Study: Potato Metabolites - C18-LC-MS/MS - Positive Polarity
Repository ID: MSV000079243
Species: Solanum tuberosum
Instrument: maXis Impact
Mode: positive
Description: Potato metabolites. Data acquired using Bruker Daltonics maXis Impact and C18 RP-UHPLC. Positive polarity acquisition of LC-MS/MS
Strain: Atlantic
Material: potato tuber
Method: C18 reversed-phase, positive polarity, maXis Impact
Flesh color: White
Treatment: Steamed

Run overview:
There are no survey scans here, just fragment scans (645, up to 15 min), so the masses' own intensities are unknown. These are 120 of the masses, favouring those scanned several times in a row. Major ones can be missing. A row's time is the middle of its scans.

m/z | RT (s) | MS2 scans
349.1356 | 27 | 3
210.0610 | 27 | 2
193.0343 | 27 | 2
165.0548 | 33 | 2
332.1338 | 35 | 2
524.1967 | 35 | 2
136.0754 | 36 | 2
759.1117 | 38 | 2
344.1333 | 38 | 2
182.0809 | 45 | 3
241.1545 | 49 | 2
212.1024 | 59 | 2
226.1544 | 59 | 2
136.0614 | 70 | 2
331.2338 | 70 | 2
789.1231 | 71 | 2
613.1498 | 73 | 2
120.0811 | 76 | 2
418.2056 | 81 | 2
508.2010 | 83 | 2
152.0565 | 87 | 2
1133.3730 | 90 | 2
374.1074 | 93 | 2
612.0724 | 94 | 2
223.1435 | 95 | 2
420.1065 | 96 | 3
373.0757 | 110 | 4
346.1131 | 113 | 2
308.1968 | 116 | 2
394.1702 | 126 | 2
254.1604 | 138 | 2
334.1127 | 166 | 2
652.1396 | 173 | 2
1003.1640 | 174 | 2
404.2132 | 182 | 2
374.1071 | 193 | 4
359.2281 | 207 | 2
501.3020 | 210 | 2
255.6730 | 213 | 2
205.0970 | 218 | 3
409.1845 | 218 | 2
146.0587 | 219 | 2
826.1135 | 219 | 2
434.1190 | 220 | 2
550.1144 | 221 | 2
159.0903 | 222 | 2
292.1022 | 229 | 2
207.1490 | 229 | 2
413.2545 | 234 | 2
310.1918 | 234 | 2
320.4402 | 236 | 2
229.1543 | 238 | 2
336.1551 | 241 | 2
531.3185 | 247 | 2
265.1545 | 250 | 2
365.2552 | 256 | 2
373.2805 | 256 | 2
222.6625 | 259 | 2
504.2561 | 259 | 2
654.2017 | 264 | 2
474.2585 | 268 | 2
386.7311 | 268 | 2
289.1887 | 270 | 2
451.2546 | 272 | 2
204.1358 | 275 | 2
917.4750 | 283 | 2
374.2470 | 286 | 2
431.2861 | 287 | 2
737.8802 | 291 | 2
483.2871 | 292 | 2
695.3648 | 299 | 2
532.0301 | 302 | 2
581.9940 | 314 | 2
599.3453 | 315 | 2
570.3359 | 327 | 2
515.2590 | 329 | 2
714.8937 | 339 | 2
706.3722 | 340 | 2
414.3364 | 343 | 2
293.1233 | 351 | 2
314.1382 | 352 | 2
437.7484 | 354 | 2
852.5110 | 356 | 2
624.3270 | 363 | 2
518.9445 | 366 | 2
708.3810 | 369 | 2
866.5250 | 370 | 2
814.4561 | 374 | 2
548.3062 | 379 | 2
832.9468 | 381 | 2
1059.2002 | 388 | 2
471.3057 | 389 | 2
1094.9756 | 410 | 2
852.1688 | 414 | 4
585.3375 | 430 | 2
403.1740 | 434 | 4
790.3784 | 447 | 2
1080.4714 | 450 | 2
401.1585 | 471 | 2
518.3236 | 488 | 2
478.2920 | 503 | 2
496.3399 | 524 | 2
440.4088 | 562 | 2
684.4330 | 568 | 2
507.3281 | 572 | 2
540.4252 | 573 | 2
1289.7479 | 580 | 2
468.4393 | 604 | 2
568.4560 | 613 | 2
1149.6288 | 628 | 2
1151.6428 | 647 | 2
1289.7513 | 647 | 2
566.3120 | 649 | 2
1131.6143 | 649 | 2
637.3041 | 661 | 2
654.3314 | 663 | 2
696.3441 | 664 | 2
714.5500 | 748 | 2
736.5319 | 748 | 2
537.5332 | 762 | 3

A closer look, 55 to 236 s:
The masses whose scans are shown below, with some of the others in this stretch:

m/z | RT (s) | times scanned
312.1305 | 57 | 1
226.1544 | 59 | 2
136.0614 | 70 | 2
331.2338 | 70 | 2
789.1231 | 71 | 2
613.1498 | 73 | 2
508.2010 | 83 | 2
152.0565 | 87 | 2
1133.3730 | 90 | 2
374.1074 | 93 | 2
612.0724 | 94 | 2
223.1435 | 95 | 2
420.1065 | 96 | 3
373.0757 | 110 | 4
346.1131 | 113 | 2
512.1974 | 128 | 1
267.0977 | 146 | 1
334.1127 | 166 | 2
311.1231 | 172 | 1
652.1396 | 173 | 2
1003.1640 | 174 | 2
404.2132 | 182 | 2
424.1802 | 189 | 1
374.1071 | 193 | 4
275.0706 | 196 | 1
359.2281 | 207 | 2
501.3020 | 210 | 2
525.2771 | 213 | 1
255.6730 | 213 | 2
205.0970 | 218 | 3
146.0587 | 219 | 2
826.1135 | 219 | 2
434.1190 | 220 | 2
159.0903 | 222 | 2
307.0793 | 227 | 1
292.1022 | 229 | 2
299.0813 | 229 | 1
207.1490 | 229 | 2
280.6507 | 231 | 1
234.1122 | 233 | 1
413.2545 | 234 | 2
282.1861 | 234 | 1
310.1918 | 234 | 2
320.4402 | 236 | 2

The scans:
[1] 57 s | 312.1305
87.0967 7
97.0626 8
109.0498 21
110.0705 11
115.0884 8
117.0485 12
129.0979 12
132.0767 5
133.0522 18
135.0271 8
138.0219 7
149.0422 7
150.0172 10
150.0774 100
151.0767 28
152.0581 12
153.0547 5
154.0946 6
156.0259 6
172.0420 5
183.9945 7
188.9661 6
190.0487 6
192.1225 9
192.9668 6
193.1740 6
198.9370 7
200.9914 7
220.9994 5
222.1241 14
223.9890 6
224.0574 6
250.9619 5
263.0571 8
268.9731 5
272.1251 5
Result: Ion C12H18N5O5+, likely [M+H]+ of C12H17N5O5; structure open.
Chance of each structure for C12H17N5O5 [M+H]+: Cn1cnc2c(ncn2C2OC(CO)C(O)C(O)C2O)c1=N (21%); other (79%)
Peak assignments: 109.0498 C4H5N4+; 110.0705 C5H8N3+; 132.0767 C4H10N3O2+; 133.0522 C8H7NO+•; 150.0172 C7H4NO3+; 150.0774 C6H8N5+; 152.0581 C7H8N2O2+•; 153.0547 C8H9O3+; 190.0487 C10H8NO3+

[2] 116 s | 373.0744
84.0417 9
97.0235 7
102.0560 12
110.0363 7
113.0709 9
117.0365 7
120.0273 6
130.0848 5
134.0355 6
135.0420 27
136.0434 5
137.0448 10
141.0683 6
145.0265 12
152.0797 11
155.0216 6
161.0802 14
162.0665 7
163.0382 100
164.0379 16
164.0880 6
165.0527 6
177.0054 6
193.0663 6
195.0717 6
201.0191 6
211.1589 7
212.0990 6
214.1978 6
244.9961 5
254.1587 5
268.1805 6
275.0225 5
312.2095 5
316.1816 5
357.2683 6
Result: Ion formula probably C15H17O11+. A better scan would help confirm this.
Chance of each structure for C15H16O11 [M+H]+: 2-O-caffeoylglucaric acid, O=C(C=Cc1ccc(O)c(O)c1)OC(C(=O)O)C(O)C(O)C(O)C(=O)O (14%); 2-caffeoylaltraric acid, O=C(O)C(O)C(O)C(O)C(O)(C(=O)O)C(=O)C=Cc1ccc(O)c(O)c1 (9%); other (77%)
Peak assignments: 137.0448 C4H9O5+; 141.0683 C11H9+; 161.0802 C7H13O4+; 163.0382 C9H7O3+

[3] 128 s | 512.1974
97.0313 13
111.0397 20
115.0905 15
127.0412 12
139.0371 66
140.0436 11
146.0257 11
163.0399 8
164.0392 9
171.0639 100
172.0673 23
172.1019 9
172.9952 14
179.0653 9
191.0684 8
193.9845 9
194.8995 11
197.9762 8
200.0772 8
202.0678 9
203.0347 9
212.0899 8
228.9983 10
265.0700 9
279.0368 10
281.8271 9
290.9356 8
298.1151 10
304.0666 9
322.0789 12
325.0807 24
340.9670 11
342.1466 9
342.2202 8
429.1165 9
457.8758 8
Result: Ion formula probably C20H34NO14+. A better scan would help confirm this. Much of the strong signal is not assigned to this ion.

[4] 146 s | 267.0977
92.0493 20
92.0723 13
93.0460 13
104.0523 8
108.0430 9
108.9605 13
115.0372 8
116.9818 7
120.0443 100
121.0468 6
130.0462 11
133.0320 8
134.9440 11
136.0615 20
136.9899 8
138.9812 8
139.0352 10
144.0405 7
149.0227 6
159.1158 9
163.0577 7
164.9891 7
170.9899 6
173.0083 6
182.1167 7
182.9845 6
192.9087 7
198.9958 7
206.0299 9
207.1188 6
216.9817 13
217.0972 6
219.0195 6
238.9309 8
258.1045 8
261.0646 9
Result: Ion C12H15N2O5+, likely [M+H]+ of C12H14N2O5; structure open.
Chance of each structure for C12H14N2O5 [M+H]+: Aminobenzoyl-glutamate, Nc1ccc(C(=O)NC(CCC(=O)O)C(=O)O)cc1 (36%); other (64%)
Peak assignments: 92.0493 C6H6N+; 108.0430 C6H6NO+; 116.9818 C3HO5+; 120.0443 C7H6NO+; 139.0352 C2H7N2O5+; 149.0227 C8H5O3+

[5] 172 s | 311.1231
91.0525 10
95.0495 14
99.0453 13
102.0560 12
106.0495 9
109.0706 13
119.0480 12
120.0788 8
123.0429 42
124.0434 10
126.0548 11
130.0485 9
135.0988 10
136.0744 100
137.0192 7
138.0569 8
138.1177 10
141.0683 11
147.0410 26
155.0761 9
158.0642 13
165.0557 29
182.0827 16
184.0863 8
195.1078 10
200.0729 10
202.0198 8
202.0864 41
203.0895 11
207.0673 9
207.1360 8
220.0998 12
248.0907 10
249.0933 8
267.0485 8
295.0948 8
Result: [M+H]+ of C14H18N2O6; probably Glutamyltyrosine, NC(CCC(=O)NC(Cc1ccc(O)cc1)C(=O)O)C(=O)O or a near isomer.
Chance of each structure for C14H18N2O6 [M+H]+: Glutamyltyrosine, NC(CCC(=O)NC(Cc1ccc(O)cc1)C(=O)O)C(=O)O (45%); alpha-Glutamyl-Tyrosine, NC(CCC(=O)O)C(=O)NC(Cc1ccc(O)cc1)C(=O)O (9%); tyrosylglutamic acid, NC(Cc1ccc(O)cc1)C(=O)NC(CCC(=O)O)C(=O)O (8%); other (38%)
Peak assignments: 95.0495 C6H7O+; 106.0495 C3H8NO3+; 119.0480 C8H7O+; 123.0429 C7H7O2+; 126.0548 C6H8NO2+; 130.0485 C5H8NO3+; 136.0744 C8H10NO+; 137.0192 C2H5N2O5+; 141.0683 C11H9+; 165.0557 C12H7N+•; 182.0827 C12H10N2+•; 202.0864 C12H12NO2+; 207.1360 C13H19O2+; 248.0907 C13H14NO4+

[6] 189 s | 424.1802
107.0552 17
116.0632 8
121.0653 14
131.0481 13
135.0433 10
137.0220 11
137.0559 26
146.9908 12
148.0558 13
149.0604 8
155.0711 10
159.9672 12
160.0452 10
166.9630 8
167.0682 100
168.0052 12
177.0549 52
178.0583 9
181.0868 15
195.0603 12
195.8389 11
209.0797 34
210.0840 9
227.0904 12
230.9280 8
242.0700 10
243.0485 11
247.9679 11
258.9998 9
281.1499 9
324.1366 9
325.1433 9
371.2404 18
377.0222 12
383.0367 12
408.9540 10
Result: Ion C17H30NO11+, likely [M+NH4]+ of C17H26O11; structure open. Much of the strong signal is not assigned to this ion.

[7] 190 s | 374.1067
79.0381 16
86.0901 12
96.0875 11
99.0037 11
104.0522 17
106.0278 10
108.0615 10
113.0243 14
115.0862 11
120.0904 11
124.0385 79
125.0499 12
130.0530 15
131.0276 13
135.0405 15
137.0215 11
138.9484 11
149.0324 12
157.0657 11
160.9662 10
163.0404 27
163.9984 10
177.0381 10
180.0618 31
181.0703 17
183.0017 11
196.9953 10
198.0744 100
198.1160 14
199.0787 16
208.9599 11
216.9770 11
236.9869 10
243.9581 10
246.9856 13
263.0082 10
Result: Ion formula probably C15H20NO10+.
Peak assignments: 79.0381 C2H7O3+; 106.0278 C6H4NO+; 124.0385 C6H6NO2+; 177.0381 C6H9O6+; 181.0703 C6H13O6+; 198.0744 C9H12NO4+; 236.9869 C6H5O10+

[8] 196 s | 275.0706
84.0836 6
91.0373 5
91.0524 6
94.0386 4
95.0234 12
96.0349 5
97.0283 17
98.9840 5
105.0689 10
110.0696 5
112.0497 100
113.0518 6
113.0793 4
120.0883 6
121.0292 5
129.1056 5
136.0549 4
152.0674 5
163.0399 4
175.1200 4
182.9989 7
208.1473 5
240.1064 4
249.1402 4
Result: Low-mass fragments fit 105.0689 C8H9+, 97.0283 C5H5O2+, 95.0234 C4H3N2O+. No confident formula. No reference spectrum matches.

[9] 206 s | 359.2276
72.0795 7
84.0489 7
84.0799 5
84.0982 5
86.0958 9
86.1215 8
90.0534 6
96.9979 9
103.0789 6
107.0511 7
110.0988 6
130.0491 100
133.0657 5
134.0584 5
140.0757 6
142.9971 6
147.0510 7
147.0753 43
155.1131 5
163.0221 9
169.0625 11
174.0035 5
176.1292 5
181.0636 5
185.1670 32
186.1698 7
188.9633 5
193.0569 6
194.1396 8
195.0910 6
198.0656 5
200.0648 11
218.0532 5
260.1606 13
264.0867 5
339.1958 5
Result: Ion C16H31N4O5+, likely [M+H]+ of C16H30N4O5; structure open. A better scan would help confirm this.
Chance of each structure for C16H30N4O5 [M+H]+: Val-Leu-Gln, CC(C)CC(NC(=O)C(N)C(C)C)C(=O)NC(CCC(N)=O)C(=O)O (27%); Val-Ile-Gln, CCC(C)C(NC(=O)C(N)C(C)C)C(=O)NC(CCC(N)=O)C(=O)O (10%); other (63%)
Peak assignments: 72.0795 C4H10N+; 84.0799 C5H10N+; 86.0958 C5H12N+; 130.0491 C5H8NO3+; 142.9971 C5H3O5+; 147.0753 C5H11N2O3+; 169.0625 C10H7N3+•; 181.0636 C13H9O+; 193.0569 C4H9N4O5+; 195.0910 C13H11N2+; 200.0648 C7H10N3O4+

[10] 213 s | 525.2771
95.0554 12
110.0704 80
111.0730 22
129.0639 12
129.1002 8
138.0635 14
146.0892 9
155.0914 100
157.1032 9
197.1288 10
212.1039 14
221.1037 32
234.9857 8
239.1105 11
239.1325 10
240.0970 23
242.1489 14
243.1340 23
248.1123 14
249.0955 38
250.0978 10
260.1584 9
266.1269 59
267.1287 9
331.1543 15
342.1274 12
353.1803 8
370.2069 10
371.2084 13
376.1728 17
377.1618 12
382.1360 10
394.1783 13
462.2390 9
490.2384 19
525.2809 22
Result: Ion formula probably C22H37N8O7+.
Peak assignments: 110.0704 C5H8N3+; 155.0914 C6H11N4O+; 221.1037 C12H15NO3+•; 239.1105 C9H19O7+; 242.1489 C11H20N3O3+; 249.0955 C10H17O7+; 260.1584 C11H22N3O4+; 266.1269 C16H16N3O+; 342.1274 C14H20N3O7+; 353.1803 C16H25N4O5+; 370.2069 C16H28N5O5+; 377.1618 C12H23N7O7+•; 382.1360 C15H20N5O7+; 490.2384 C22H32N7O6+; 525.2809 C22H37N8O7+ precursor

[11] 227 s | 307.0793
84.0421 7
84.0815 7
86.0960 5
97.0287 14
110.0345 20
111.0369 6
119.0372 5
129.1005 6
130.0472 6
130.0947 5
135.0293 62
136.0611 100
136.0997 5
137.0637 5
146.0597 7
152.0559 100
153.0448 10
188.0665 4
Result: Ion formula probably C15H15O7+. A better scan would help confirm this. Much of the strong signal is not assigned to this ion.

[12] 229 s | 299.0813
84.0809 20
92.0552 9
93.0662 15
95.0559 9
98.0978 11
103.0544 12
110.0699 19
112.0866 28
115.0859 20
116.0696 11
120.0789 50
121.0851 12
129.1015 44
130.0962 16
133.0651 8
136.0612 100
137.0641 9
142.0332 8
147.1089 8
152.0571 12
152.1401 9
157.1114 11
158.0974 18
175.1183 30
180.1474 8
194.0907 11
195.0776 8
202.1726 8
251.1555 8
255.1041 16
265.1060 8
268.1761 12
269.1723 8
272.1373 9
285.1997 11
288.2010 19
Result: Low-mass fragments fit 130.0962 C5H12N3O+, 116.0696 C5H10NO2+, 115.0859 C5H11N2O+, 110.0699 C5H8N3+, 103.0544 C8H7+, 84.0809 C5H10N+. Often a marker: 110.0699 (histidine immonium), 84.0809 (lysine or pipecolate immonium); isomers are possible. No confident formula. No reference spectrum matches.

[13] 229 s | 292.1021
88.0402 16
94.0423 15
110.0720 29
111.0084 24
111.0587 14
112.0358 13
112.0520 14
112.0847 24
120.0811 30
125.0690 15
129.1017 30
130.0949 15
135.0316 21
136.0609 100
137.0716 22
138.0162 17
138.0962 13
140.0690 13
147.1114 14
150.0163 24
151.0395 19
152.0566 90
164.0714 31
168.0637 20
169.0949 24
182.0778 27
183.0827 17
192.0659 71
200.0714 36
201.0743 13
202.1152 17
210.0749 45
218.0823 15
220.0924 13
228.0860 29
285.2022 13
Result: Ion formula C11H18NO8+; adduct and structure open. A better scan would help confirm this.

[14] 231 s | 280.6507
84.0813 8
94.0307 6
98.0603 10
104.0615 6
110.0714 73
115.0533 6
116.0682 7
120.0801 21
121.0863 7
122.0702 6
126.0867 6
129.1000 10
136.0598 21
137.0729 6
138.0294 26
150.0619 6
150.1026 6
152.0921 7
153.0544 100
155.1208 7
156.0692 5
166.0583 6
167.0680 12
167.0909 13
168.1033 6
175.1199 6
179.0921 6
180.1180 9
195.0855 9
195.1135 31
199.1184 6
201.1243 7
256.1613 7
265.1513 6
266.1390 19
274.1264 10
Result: No confident formula. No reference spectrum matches.

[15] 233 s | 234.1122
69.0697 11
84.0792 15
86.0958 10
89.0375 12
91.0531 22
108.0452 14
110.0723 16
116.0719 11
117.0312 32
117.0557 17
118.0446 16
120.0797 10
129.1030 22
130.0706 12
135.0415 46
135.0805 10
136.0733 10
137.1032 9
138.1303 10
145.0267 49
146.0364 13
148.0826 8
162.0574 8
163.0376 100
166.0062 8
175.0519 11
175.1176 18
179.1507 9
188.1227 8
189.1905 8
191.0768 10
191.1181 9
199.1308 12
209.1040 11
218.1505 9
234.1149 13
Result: Ion C13H16NO3+, likely [M+H]+ of C13H15NO3; structure open.

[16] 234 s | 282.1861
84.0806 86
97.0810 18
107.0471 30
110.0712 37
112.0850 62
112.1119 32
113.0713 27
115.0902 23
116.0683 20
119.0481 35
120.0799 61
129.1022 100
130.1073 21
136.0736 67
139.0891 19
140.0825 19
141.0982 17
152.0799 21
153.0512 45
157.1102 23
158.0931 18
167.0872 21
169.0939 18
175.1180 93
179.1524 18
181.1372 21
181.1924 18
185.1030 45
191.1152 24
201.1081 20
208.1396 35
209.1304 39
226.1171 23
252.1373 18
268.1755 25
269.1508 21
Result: Low-mass fragments fit 112.1119 C7H14N+, 84.0806 C5H10N+. Often a marker: 84.0806 (lysine or pipecolate immonium); isomers are possible. No confident formula. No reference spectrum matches.

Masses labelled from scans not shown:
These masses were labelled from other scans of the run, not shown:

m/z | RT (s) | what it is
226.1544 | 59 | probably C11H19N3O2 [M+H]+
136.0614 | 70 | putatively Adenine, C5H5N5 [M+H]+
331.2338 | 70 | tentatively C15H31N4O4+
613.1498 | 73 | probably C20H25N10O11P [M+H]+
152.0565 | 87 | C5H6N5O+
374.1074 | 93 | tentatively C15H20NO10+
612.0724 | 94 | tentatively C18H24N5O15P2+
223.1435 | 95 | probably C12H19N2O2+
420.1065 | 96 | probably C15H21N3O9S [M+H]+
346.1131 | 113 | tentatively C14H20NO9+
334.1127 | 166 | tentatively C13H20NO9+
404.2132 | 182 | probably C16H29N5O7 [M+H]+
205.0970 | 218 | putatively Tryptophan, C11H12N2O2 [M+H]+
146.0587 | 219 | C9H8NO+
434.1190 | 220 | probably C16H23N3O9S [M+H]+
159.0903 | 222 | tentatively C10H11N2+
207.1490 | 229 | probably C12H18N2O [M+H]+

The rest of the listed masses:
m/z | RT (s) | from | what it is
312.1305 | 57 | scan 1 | probably C12H17N5O5 [M+H]+
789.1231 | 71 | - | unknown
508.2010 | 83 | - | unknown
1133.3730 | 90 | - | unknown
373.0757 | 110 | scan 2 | tentatively C15H17O11+
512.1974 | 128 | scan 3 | tentatively C20H34NO14+ (the spectrum may be mixed)
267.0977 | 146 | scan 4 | probably C12H14N2O5 [M+H]+
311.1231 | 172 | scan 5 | likely Glutamyltyrosine or an isomer, C14H18N2O6 [M+H]+
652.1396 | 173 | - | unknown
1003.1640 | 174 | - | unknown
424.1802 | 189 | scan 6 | probably C17H26O11 [M+NH4]+ (the spectrum may be mixed)
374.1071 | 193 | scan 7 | tentatively C15H20NO10+
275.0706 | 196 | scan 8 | unknown
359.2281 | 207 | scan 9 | probably C16H30N4O5 [M+H]+
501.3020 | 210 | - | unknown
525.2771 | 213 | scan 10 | tentatively C22H37N8O7+
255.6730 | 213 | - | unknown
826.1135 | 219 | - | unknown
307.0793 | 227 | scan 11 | tentatively C15H15O7+ (the spectrum may be mixed)
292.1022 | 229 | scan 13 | probably C11H18NO8+
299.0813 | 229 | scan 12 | unknown
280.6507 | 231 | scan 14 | unknown
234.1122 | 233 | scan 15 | probably C13H15NO3 [M+H]+
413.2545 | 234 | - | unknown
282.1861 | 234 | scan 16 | unknown
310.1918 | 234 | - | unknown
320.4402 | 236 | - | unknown